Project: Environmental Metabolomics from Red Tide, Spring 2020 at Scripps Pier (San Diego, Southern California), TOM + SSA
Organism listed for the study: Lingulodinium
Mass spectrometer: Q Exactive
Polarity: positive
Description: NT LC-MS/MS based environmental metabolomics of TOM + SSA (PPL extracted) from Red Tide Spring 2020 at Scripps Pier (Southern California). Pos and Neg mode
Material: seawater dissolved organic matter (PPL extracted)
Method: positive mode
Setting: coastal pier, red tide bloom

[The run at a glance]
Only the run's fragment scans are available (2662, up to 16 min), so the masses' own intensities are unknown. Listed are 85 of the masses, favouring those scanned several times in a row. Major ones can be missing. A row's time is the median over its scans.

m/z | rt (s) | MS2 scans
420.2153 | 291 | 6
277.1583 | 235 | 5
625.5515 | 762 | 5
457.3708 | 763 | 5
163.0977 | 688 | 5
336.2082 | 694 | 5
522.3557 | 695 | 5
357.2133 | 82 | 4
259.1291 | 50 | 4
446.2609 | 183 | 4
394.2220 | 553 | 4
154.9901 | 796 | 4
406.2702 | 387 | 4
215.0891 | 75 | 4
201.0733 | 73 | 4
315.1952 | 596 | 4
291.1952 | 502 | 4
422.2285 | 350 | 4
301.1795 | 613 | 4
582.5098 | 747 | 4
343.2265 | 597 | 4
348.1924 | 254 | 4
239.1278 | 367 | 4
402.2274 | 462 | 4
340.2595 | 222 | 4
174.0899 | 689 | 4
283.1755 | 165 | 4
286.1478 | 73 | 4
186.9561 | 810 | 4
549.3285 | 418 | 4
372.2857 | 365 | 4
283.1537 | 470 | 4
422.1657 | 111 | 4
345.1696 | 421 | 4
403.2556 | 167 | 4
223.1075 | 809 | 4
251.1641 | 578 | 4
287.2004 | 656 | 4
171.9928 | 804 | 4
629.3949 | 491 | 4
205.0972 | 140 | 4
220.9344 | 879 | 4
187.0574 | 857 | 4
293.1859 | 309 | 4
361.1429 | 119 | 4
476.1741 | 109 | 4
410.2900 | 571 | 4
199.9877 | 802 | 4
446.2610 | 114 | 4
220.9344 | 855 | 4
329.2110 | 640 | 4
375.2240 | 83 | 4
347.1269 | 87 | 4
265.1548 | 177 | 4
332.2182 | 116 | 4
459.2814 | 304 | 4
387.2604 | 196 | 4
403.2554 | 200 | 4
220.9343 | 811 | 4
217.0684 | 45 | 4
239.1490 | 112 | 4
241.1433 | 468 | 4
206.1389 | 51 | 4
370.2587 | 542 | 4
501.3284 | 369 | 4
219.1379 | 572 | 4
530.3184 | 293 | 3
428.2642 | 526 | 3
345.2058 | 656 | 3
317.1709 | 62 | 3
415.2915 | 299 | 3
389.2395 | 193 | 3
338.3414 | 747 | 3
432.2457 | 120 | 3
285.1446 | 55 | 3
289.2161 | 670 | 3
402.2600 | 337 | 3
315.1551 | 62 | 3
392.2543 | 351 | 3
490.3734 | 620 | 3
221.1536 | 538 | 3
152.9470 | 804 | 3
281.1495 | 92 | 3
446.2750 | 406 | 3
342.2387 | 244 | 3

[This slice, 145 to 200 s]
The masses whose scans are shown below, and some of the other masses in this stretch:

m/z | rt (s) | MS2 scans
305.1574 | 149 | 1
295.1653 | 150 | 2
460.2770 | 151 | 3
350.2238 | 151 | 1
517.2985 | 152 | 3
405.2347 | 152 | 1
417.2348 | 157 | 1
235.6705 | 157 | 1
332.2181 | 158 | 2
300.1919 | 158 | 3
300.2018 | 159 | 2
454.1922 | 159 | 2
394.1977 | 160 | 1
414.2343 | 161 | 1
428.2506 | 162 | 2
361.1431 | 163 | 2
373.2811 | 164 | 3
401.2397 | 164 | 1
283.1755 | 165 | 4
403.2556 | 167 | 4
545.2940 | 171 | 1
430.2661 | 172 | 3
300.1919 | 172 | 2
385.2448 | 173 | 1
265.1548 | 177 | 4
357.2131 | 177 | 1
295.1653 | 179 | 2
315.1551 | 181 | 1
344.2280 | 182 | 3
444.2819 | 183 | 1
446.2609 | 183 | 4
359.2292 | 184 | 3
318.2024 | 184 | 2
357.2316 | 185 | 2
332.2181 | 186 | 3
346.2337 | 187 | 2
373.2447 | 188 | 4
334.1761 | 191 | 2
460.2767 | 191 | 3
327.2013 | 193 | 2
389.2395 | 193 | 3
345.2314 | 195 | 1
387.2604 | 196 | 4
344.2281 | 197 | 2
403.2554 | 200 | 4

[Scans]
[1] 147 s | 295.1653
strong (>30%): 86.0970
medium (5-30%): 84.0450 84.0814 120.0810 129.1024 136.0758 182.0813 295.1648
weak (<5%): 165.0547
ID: [M+H]+ of C15H22N2O4; a weak lead is H-Leu-Tyr-OH, CC(C)CC(N)C(=O)NC(Cc1ccc(O)cc1)C(=O)O or something close to it. Confidence 0.54.
Peaks:
m/z 84.0450 C4H6NO+
m/z 84.0814 C5H10N+
m/z 86.0970 C5H12N+
m/z 129.1024 C6H13N2O+
m/z 136.0758 C8H10NO+
m/z 165.0547 C9H9O3+
m/z 182.0813 C9H12NO3+
m/z 295.1648 C15H23N2O4+ precursor

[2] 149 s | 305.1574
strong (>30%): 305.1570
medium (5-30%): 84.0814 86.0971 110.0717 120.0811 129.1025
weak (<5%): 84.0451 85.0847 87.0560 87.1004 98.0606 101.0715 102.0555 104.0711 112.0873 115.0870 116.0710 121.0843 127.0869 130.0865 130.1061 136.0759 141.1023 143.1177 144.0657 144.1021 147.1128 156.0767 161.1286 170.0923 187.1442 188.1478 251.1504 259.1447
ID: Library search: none. Formula candidates: C10H21N6O5+, score 0.25. By mass alone: 170.0923 C7H12N3O2+, 161.1286 C7H17N2O2+, 156.0767 C6H10N3O2+, 147.1128 C6H15N2O2+, 144.1021 C7H14NO2+, 144.0657 C6H10NO3+, 143.1177 C7H15N2O+, 136.0759 C8H10NO+, 130.0865 C6H12NO2+, 129.1025 C6H13N2O+, 127.0869 C6H11N2O+, 116.0710 C5H10NO2+, 110.0717 C5H8N3+, 102.0555 C4H8NO2+, 101.0715 C4H9N2O+, 98.0606 C5H8NO+, 86.0971 C5H12N+, 84.0814 C5H10N+, 84.0451 C4H6NO+.

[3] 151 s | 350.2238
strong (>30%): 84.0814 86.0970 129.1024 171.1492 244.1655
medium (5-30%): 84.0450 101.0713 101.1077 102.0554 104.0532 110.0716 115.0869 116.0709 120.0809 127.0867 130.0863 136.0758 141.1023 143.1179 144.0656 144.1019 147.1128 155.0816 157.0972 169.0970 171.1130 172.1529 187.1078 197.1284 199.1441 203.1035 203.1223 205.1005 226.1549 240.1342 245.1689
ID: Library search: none. No formula scored well. By mass alone: 171.1492 C9H19N2O+, 171.1130 C8H15N2O2+, 157.0972 C7H13N2O2+, 147.1128 C6H15N2O2+, 144.1019 C7H14NO2+, 144.0656 C6H10NO3+, 143.1179 C7H15N2O+, 141.1023 C7H13N2O+, 136.0758 C8H10NO+, 130.0863 C6H12NO2+, 129.1024 C6H13N2O+, 127.0867 C6H11N2O+, 116.0709 C5H10NO2+, 115.0869 C5H11N2O+, 110.0716 C5H8N3+, 102.0554 C4H8NO2+, 101.1077 C5H13N2+, 101.0713 C4H9N2O+, 86.0970 C5H12N+, 84.0814 C5H10N+, 84.0450 C4H6NO+.

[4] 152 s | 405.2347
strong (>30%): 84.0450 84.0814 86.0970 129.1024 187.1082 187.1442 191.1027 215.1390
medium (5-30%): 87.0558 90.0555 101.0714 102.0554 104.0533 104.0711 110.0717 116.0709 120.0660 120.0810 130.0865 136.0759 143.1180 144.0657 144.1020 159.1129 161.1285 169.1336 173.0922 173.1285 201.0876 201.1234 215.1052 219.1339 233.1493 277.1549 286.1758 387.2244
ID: Likely formula C17H32N4O7 ([M+H]+, ion C17H33N4O7+). Confidence 0.88.
Peaks:
m/z 84.0450 C4H6NO+
m/z 84.0814 C5H10N+
m/z 86.0970 C5H12N+
m/z 87.0558 C3H7N2O+
m/z 90.0555 C3H8NO2+
m/z 101.0714 C4H9N2O+
m/z 102.0554 C4H8NO2+
m/z 104.0711 C4H10NO2+
m/z 110.0717 C5H8N3+
m/z 116.0709 C5H10NO2+
m/z 129.1024 C6H13N2O+
m/z 130.0865 C6H12NO2+
m/z 136.0759 C8H10NO+
m/z 143.1180 C7H15N2O+
m/z 144.0657 C6H10NO3+
m/z 144.1020 C7H14NO2+
m/z 159.1129 C7H15N2O2+
m/z 161.1285 C7H17N2O2+
m/z 169.1336 C9H17N2O+
m/z 173.0922 C7H13N2O3+
m/z 173.1285 C8H17N2O2+
m/z 187.1082 C8H15N2O3+
m/z 187.1442 C9H19N2O2+
m/z 191.1027 C7H15N2O4+
m/z 201.0876 C8H13N2O4+
m/z 201.1234 C9H17N2O3+
m/z 215.1390 C10H19N2O3+
m/z 219.1339 C9H19N2O4+
m/z 233.1493 C10H21N2O4+
m/z 277.1549 C15H21N2O3+
m/z 286.1758 C13H24N3O4+
m/z 387.2244 C17H31N4O6+

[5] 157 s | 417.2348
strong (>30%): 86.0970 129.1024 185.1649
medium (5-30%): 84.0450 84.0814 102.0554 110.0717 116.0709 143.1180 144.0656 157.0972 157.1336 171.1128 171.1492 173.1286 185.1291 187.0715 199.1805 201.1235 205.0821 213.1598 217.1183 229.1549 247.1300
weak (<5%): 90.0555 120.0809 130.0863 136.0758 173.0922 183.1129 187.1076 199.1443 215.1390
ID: Best ion formula, uncertain: C18H33N4O7+. Confidence 0.59.
Peaks:
m/z 84.0450 C4H6NO+
m/z 84.0814 C5H10N+
m/z 86.0970 C5H12N+
m/z 90.0555 C3H8NO2+
m/z 102.0554 C4H8NO2+
m/z 110.0717 C5H8N3+
m/z 116.0709 C5H10NO2+
m/z 129.1024 C6H13N2O+
m/z 130.0863 C6H12NO2+
m/z 136.0758 C8H10NO+
m/z 143.1180 C7H15N2O+
m/z 144.0656 C6H10NO3+
m/z 157.0972 C7H13N2O2+
m/z 157.1336 C8H17N2O+
m/z 171.1128 C8H15N2O2+
m/z 171.1492 C9H19N2O+
m/z 173.0922 C7H13N2O3+
m/z 173.1286 C8H17N2O2+
m/z 183.1129 C9H15N2O2+
m/z 185.1291 C9H17N2O2+
m/z 185.1649 C10H21N2O+
m/z 187.0715 C7H11N2O4+
m/z 187.1076 C8H15N2O3+
m/z 199.1443 C10H19N2O2+
m/z 199.1805 C11H23N2O+
m/z 201.1235 C9H17N2O3+
m/z 205.0821 C7H13N2O5+
m/z 213.1598 C11H21N2O2+
m/z 215.1390 C10H19N2O3+
m/z 217.1183 C9H17N2O4+
m/z 229.1549 C11H21N2O3+
m/z 247.1300 C10H19N2O5+

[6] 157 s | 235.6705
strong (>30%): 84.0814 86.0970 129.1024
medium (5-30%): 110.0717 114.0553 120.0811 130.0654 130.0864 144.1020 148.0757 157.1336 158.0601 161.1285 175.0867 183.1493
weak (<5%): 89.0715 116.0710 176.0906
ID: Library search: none. No formula scored well.

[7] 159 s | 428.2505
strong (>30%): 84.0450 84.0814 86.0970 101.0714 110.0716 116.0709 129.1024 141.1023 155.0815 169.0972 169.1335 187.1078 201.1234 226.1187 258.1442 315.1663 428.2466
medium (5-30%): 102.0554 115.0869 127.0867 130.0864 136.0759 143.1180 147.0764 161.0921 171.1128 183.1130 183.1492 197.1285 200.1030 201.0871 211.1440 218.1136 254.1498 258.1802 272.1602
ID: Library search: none. Formula candidates: C19H34N5O6+, score 0.29. By mass alone: 171.1128 C8H15N2O2+, 169.1335 C9H17N2O+, 169.0972 C8H13N2O2+, 161.0921 C6H13N2O3+, 155.0815 C7H11N2O2+, 147.0764 C5H11N2O3+, 143.1180 C7H15N2O+, 141.1023 C7H13N2O+, 136.0759 C8H10NO+, 130.0864 C6H12NO2+, 129.1024 C6H13N2O+, 127.0867 C6H11N2O+, 116.0709 C5H10NO2+, 115.0869 C5H11N2O+, 110.0716 C5H8N3+, 102.0554 C4H8NO2+, 101.0714 C4H9N2O+, 86.0970 C5H12N+, 84.0814 C5H10N+, 84.0450 C4H6NO+.

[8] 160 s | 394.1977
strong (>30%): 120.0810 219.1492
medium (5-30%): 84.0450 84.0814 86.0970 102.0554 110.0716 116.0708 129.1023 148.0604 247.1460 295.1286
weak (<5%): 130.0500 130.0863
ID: [M+H]+ of C19H27N3O6; a weak lead is Val-Phe-Glu, CC(C)C(N)C(=O)NC(Cc1ccccc1)C(=O)NC(CCC(=O)O)C(=O)O or something close to it. Confidence 0.68.
Peaks:
m/z 84.0450 C4H6NO+
m/z 84.0814 C5H10N+
m/z 86.0970 C5H12N+
m/z 102.0554 C4H8NO2+
m/z 110.0716 C5H8N3+
m/z 116.0708 C5H10NO2+
m/z 129.1023 C6H13N2O+
m/z 130.0500 C5H8NO3+
m/z 130.0863 C6H12NO2+
m/z 148.0604 C5H10NO4+
m/z 219.1492 C13H19N2O+
m/z 295.1286 C14H19N2O5+

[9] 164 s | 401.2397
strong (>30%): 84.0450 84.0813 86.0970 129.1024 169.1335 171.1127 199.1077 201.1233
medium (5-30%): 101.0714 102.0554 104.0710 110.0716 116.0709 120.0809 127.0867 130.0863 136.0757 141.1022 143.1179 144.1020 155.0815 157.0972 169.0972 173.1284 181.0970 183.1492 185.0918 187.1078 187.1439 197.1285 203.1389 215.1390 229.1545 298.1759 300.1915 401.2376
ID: Best ion formula, uncertain: C18H33N4O6+. This scan alone may not settle the call. Confidence 0.75.
Peaks:
m/z 84.0450 C4H6NO+
m/z 84.0813 C5H10N+
m/z 86.0970 C5H12N+
m/z 101.0714 C4H9N2O+
m/z 102.0554 C4H8NO2+
m/z 104.0710 C4H10NO2+
m/z 110.0716 C5H8N3+
m/z 116.0709 C5H10NO2+
m/z 127.0867 C6H11N2O+
m/z 129.1024 C6H13N2O+
m/z 130.0863 C6H12NO2+
m/z 136.0757 C8H10NO+
m/z 141.1022 C7H13N2O+
m/z 143.1179 C7H15N2O+
m/z 144.1020 C7H14NO2+
m/z 155.0815 C7H11N2O2+
m/z 157.0972 C7H13N2O2+
m/z 169.0972 C8H13N2O2+
m/z 169.1335 C9H17N2O+
m/z 171.1127 C8H15N2O2+
m/z 173.1284 C8H17N2O2+
m/z 181.0970 C9H13N2O2+
m/z 183.1492 C10H19N2O+
m/z 185.0918 C8H13N2O3+
m/z 187.1078 C8H15N2O3+
m/z 187.1439 C9H19N2O2+
m/z 197.1285 C10H17N2O2+
m/z 199.1077 C9H15N2O3+
m/z 201.1233 C9H17N2O3+
m/z 203.1389 C9H19N2O3+
m/z 215.1390 C10H19N2O3+
m/z 229.1545 C11H21N2O3+
m/z 298.1759 C14H24N3O4+
m/z 300.1915 C14H26N3O4+
m/z 401.2376 C18H33N4O6+ precursor

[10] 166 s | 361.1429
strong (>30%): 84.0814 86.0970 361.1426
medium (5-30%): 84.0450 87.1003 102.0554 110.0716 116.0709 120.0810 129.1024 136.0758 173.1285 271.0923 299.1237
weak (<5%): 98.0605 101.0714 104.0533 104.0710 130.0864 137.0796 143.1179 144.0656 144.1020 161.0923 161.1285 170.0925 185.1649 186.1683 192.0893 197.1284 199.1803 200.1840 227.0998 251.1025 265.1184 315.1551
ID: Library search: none. Formula candidates: C15H25N2O6S+, score 0.22. By mass alone: 173.1285 C8H17N2O2+, 170.0925 C7H12N3O2+, 161.1285 C7H17N2O2+, 161.0923 C6H13N2O3+, 144.1020 C7H14NO2+, 144.0656 C6H10NO3+, 143.1179 C7H15N2O+, 136.0758 C8H10NO+, 130.0864 C6H12NO2+, 129.1024 C6H13N2O+, 116.0709 C5H10NO2+, 110.0716 C5H8N3+, 104.0710 C4H10NO2+, 102.0554 C4H8NO2+, 101.0714 C4H9N2O+, 98.0605 C5H8NO+, 86.0970 C5H12N+, 84.0814 C5H10N+, 84.0450 C4H6NO+.

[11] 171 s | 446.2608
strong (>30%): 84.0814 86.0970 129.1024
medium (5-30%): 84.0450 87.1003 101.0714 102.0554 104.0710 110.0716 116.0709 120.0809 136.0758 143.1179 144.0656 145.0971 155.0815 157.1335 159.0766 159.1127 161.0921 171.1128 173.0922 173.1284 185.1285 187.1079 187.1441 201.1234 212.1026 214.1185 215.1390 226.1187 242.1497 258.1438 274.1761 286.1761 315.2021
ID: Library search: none. Formula candidates: C19H36N5O7+, score 0.23. By mass alone: 173.1284 C8H17N2O2+, 173.0922 C7H13N2O3+, 171.1128 C8H15N2O2+, 161.0921 C6H13N2O3+, 159.1127 C7H15N2O2+, 159.0766 C6H11N2O3+, 157.1335 C8H17N2O+, 155.0815 C7H11N2O2+, 145.0971 C6H13N2O2+, 144.0656 C6H10NO3+, 143.1179 C7H15N2O+, 136.0758 C8H10NO+, 129.1024 C6H13N2O+, 116.0709 C5H10NO2+, 110.0716 C5H8N3+, 104.0710 C4H10NO2+, 102.0554 C4H8NO2+, 101.0714 C4H9N2O+, 86.0970 C5H12N+, 84.0814 C5H10N+, 84.0450 C4H6NO+.

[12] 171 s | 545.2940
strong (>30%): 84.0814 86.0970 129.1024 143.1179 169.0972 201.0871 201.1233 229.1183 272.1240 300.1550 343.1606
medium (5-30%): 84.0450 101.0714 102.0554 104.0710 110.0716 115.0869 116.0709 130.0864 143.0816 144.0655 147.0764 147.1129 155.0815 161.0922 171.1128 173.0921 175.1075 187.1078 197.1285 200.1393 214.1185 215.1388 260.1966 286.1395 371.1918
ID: Best ion formula, uncertain: C23H41N6O9+. The call may need more than this one scan. Confidence 0.50.
Peaks:
m/z 84.0450 C4H6NO+
m/z 84.0814 C5H10N+
m/z 86.0970 C5H12N+
m/z 101.0714 C4H9N2O+
m/z 102.0554 C4H8NO2+
m/z 104.0710 C4H10NO2+
m/z 110.0716 C5H8N3+
m/z 115.0869 C5H11N2O+
m/z 116.0709 C5H10NO2+
m/z 129.1024 C6H13N2O+
m/z 130.0864 C6H12NO2+
m/z 143.0816 C6H11N2O2+
m/z 143.1179 C7H15N2O+
m/z 144.0655 C6H10NO3+
m/z 147.0764 C5H11N2O3+
m/z 147.1129 C6H15N2O2+
m/z 155.0815 C7H11N2O2+
m/z 161.0922 C6H13N2O3+
m/z 169.0972 C8H13N2O2+
m/z 171.1128 C8H15N2O2+
m/z 173.0921 C7H13N2O3+
m/z 175.1075 C7H15N2O3+
m/z 187.1078 C8H15N2O3+
m/z 197.1285 C10H17N2O2+
m/z 200.1393 C9H18N3O2+
m/z 201.0871 C8H13N2O4+
m/z 201.1233 C9H17N2O3+
m/z 214.1185 C9H16N3O3+
m/z 215.1388 C10H19N2O3+
m/z 229.1183 C10H17N2O4+
m/z 260.1966 C12H26N3O3+
m/z 272.1240 C11H18N3O5+
m/z 286.1395 C12H20N3O5+
m/z 300.1550 C13H22N3O5+
m/z 343.1606 C14H23N4O6+
m/z 371.1918 C16H27N4O6+

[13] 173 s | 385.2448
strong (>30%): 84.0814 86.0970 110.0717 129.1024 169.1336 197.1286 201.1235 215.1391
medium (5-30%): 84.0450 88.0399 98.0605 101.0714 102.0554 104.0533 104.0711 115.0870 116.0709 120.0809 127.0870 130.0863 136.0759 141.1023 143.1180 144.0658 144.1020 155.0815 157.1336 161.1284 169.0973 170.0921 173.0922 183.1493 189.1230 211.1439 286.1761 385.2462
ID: Likely formula C18H32N4O5 ([M+H]+, ion C18H33N4O5+). This scan alone may not settle the call. Confidence 0.90.
Peaks:
m/z 84.0450 C4H6NO+
m/z 84.0814 C5H10N+
m/z 86.0970 C5H12N+
m/z 88.0399 C3H6NO2+
m/z 98.0605 C5H8NO+
m/z 101.0714 C4H9N2O+
m/z 102.0554 C4H8NO2+
m/z 104.0711 C4H10NO2+
m/z 110.0717 C5H8N3+
m/z 115.0870 C5H11N2O+
m/z 116.0709 C5H10NO2+
m/z 127.0870 C6H11N2O+
m/z 129.1024 C6H13N2O+
m/z 130.0863 C6H12NO2+
m/z 136.0759 C8H10NO+
m/z 141.1023 C7H13N2O+
m/z 143.1180 C7H15N2O+
m/z 144.0658 C6H10NO3+
m/z 144.1020 C7H14NO2+
m/z 155.0815 C7H11N2O2+
m/z 157.1336 C8H17N2O+
m/z 161.1284 C7H17N2O2+
m/z 169.0973 C8H13N2O2+
m/z 169.1336 C9H17N2O+
m/z 170.0921 C7H12N3O2+
m/z 173.0922 C7H13N2O3+
m/z 183.1493 C10H19N2O+
m/z 189.1230 C8H17N2O3+
m/z 197.1286 C10H17N2O2+
m/z 201.1235 C9H17N2O3+
m/z 211.1439 C11H19N2O2+
m/z 215.1391 C10H19N2O3+
m/z 286.1761 C13H24N3O4+
m/z 385.2462 C18H33N4O5+ precursor

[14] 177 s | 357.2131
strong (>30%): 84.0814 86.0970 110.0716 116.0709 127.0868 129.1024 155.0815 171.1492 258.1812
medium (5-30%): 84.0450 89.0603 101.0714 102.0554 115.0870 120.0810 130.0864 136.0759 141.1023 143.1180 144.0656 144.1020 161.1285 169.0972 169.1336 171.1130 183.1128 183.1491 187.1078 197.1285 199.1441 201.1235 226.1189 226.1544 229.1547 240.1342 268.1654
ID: Likely formula C16H28N4O5 ([M+H]+, ion C16H29N4O5+). Confidence 0.85.
Peaks:
m/z 84.0450 C4H6NO+
m/z 84.0814 C5H10N+
m/z 86.0970 C5H12N+
m/z 89.0603 C4H9O2+
m/z 101.0714 C4H9N2O+
m/z 102.0554 C4H8NO2+
m/z 110.0716 C5H8N3+
m/z 115.0870 C5H11N2O+
m/z 116.0709 C5H10NO2+
m/z 127.0868 C6H11N2O+
m/z 129.1024 C6H13N2O+
m/z 130.0864 C6H12NO2+
m/z 136.0759 C8H10NO+
m/z 141.1023 C7H13N2O+
m/z 143.1180 C7H15N2O+
m/z 144.0656 C6H10NO3+
m/z 144.1020 C7H14NO2+
m/z 155.0815 C7H11N2O2+
m/z 161.1285 C7H17N2O2+
m/z 169.0972 C8H13N2O2+
m/z 169.1336 C9H17N2O+
m/z 171.1130 C8H15N2O2+
m/z 171.1492 C9H19N2O+
m/z 183.1128 C9H15N2O2+
m/z 183.1491 C10H19N2O+
m/z 187.1078 C8H15N2O3+
m/z 197.1285 C10H17N2O2+
m/z 199.1441 C10H19N2O2+
m/z 201.1235 C9H17N2O3+
m/z 226.1189 C10H16N3O3+
m/z 226.1544 C11H20N3O2+
m/z 229.1547 C11H21N2O3+
m/z 240.1342 C11H18N3O3+
m/z 258.1812 C12H24N3O3+
m/z 268.1654 C13H22N3O3+

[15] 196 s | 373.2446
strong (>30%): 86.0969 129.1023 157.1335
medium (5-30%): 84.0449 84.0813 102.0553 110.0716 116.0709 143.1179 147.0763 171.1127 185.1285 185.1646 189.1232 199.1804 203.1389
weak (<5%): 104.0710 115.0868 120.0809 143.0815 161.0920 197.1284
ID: Likely formula C17H32N4O5 ([M+H]+, ion C17H33N4O5+). Confidence 0.94.
Peaks:
m/z 84.0449 C4H6NO+
m/z 84.0813 C5H10N+
m/z 86.0969 C5H12N+
m/z 102.0553 C4H8NO2+
m/z 104.0710 C4H10NO2+
m/z 110.0716 C5H8N3+
m/z 115.0868 C5H11N2O+
m/z 116.0709 C5H10NO2+
m/z 129.1023 C6H13N2O+
m/z 143.0815 C6H11N2O2+
m/z 143.1179 C7H15N2O+
m/z 147.0763 C5H11N2O3+
m/z 157.1335 C8H17N2O+
m/z 161.0920 C6H13N2O3+
m/z 171.1127 C8H15N2O2+
m/z 185.1285 C9H17N2O2+
m/z 185.1646 C10H21N2O+
m/z 189.1232 C8H17N2O3+
m/z 197.1284 C10H17N2O2+
m/z 199.1804 C11H23N2O+
m/z 203.1389 C9H19N2O3+

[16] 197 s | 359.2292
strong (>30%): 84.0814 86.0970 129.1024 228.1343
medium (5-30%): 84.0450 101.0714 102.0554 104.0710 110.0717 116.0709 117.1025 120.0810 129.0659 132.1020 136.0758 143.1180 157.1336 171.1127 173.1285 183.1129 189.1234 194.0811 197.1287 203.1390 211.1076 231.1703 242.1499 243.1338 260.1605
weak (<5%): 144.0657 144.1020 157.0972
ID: Likely formula C16H30N4O5 ([M+H]+, ion C16H31N4O5+). Confidence 0.96.
Peaks:
m/z 84.0450 C4H6NO+
m/z 84.0814 C5H10N+
m/z 86.0970 C5H12N+
m/z 101.0714 C4H9N2O+
m/z 102.0554 C4H8NO2+
m/z 104.0710 C4H10NO2+
m/z 110.0717 C5H8N3+
m/z 116.0709 C5H10NO2+
m/z 117.1025 C5H13N2O+
m/z 129.0659 C5H9N2O2+
m/z 129.1024 C6H13N2O+
m/z 132.1020 C6H14NO2+
m/z 136.0758 C8H10NO+
m/z 143.1180 C7H15N2O+
m/z 144.0657 C6H10NO3+
m/z 144.1020 C7H14NO2+
m/z 157.0972 C7H13N2O2+
m/z 157.1336 C8H17N2O+
m/z 171.1127 C8H15N2O2+
m/z 173.1285 C8H17N2O2+
m/z 183.1129 C9H15N2O2+
m/z 189.1234 C8H17N2O3+
m/z 194.0811 C10H12NO3+
m/z 197.1287 C10H17N2O2+
m/z 203.1390 C9H19N2O3+
m/z 211.1076 C10H15N2O3+
m/z 228.1343 C10H18N3O3+
m/z 231.1703 C11H23N2O3+
m/z 242.1499 C11H20N3O3+
m/z 243.1338 C11H19N2O4+
m/z 260.1605 C11H22N3O4+

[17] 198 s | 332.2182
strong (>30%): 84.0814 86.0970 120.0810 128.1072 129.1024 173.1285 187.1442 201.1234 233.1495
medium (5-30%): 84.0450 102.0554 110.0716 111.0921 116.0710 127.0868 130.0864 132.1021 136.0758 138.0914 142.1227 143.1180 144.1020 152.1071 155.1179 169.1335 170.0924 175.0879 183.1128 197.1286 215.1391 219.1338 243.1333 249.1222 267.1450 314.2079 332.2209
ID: Likely formula C15H29N3O5 ([M+H]+, ion C15H30N3O5+). Confidence 0.96. Likely class: Polypeptides.
Peaks:
m/z 84.0450 C4H6NO+
m/z 84.0814 C5H10N+
m/z 86.0970 C5H12N+
m/z 102.0554 C4H8NO2+
m/z 110.0716 C5H8N3+
m/z 111.0921 C6H11N2+
m/z 116.0710 C5H10NO2+
m/z 127.0868 C6H11N2O+
m/z 128.1072 C7H14NO+
m/z 129.1024 C6H13N2O+
m/z 130.0864 C6H12NO2+
m/z 132.1021 C6H14NO2+
m/z 136.0758 C8H10NO+
m/z 138.0914 C8H12NO+
m/z 142.1227 C8H16NO+
m/z 143.1180 C7H15N2O+
m/z 144.1020 C7H14NO2+
m/z 152.1071 C9H14NO+
m/z 155.1179 C8H15N2O+
m/z 169.1335 C9H17N2O+
m/z 170.0924 C7H12N3O2+
m/z 173.1285 C8H17N2O2+
m/z 183.1128 C9H15N2O2+
m/z 187.1442 C9H19N2O2+
m/z 197.1286 C10H17N2O2+
m/z 201.1234 C9H17N2O3+
m/z 215.1391 C10H19N2O3+
m/z 219.1338 C9H19N2O4+
m/z 233.1495 C10H21N2O4+
m/z 243.1333 C11H19N2O4+
m/z 314.2079 C15H28N3O4+
m/z 332.2209 C15H30N3O5+ precursor
Possible structures for C15H29N3O5 [M+H]+ (probability):
Val-Thr-Ile, CCC(C)C(NC(=O)C(NC(=O)C(N)C(C)C)C(C)O)C(=O)O: 8%
Val-Thr-Leu, CC(C)CC(NC(=O)C(NC(=O)C(N)C(C)C)C(C)O)C(=O)O: 6%
none of these: 86%

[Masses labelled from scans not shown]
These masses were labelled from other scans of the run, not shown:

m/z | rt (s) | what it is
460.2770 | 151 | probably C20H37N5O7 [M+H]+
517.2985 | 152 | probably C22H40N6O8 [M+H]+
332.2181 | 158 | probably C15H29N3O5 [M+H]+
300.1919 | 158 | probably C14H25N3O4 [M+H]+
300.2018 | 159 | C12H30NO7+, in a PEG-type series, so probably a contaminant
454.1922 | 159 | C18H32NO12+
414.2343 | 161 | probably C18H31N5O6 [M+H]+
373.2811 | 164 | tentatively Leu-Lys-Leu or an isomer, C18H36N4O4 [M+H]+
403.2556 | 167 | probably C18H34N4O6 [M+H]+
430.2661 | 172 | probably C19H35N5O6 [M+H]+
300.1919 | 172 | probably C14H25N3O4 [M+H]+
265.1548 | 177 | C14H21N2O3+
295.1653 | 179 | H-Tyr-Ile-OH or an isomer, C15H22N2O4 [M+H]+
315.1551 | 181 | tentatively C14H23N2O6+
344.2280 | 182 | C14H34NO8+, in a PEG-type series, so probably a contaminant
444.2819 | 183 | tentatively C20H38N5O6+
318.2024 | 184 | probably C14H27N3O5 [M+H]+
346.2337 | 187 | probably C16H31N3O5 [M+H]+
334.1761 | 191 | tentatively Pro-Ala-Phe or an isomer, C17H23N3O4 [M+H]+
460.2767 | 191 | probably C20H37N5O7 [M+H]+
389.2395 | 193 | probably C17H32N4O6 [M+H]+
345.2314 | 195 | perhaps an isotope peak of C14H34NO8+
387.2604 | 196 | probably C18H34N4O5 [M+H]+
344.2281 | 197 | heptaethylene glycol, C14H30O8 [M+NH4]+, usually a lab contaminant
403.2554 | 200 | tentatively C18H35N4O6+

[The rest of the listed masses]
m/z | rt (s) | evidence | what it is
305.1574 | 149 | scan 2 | unknown
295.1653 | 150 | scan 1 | tentatively H-Leu-Tyr-OH or an isomer, C15H22N2O4 [M+H]+
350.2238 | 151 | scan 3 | unknown
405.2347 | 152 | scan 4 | probably C17H32N4O7 [M+H]+
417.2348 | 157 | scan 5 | tentatively C18H33N4O7+
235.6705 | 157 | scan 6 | unknown
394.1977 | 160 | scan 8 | tentatively Val-Phe-Glu or an isomer, C19H27N3O6 [M+H]+
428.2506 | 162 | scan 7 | unknown
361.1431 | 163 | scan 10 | unknown
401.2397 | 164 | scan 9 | tentatively C18H33N4O6+
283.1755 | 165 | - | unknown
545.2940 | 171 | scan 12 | tentatively C23H41N6O9+
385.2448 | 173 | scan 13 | probably C18H32N4O5 [M+H]+
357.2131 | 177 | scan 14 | probably C16H28N4O5 [M+H]+
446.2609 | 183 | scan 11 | unknown
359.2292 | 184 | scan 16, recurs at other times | probably C16H30N4O5 [M+H]+ (perhaps background, or a peak's tail)
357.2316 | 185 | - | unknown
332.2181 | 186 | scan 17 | probably C15H29N3O5 [M+H]+
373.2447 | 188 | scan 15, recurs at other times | probably C17H32N4O5 [M+H]+ (perhaps background, or a peak's tail)
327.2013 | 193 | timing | probably [M+H]+ of the molecule that gives 344.2281 (heptaethylene glycol), usually a lab contaminant

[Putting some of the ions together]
- At 197 s, 2 masses probably come from one molecule, heptaethylene glycol (C14H30O8), usually a lab contaminant: 344.2281 [M+NH4]+ and 327.2013 [M+H]+.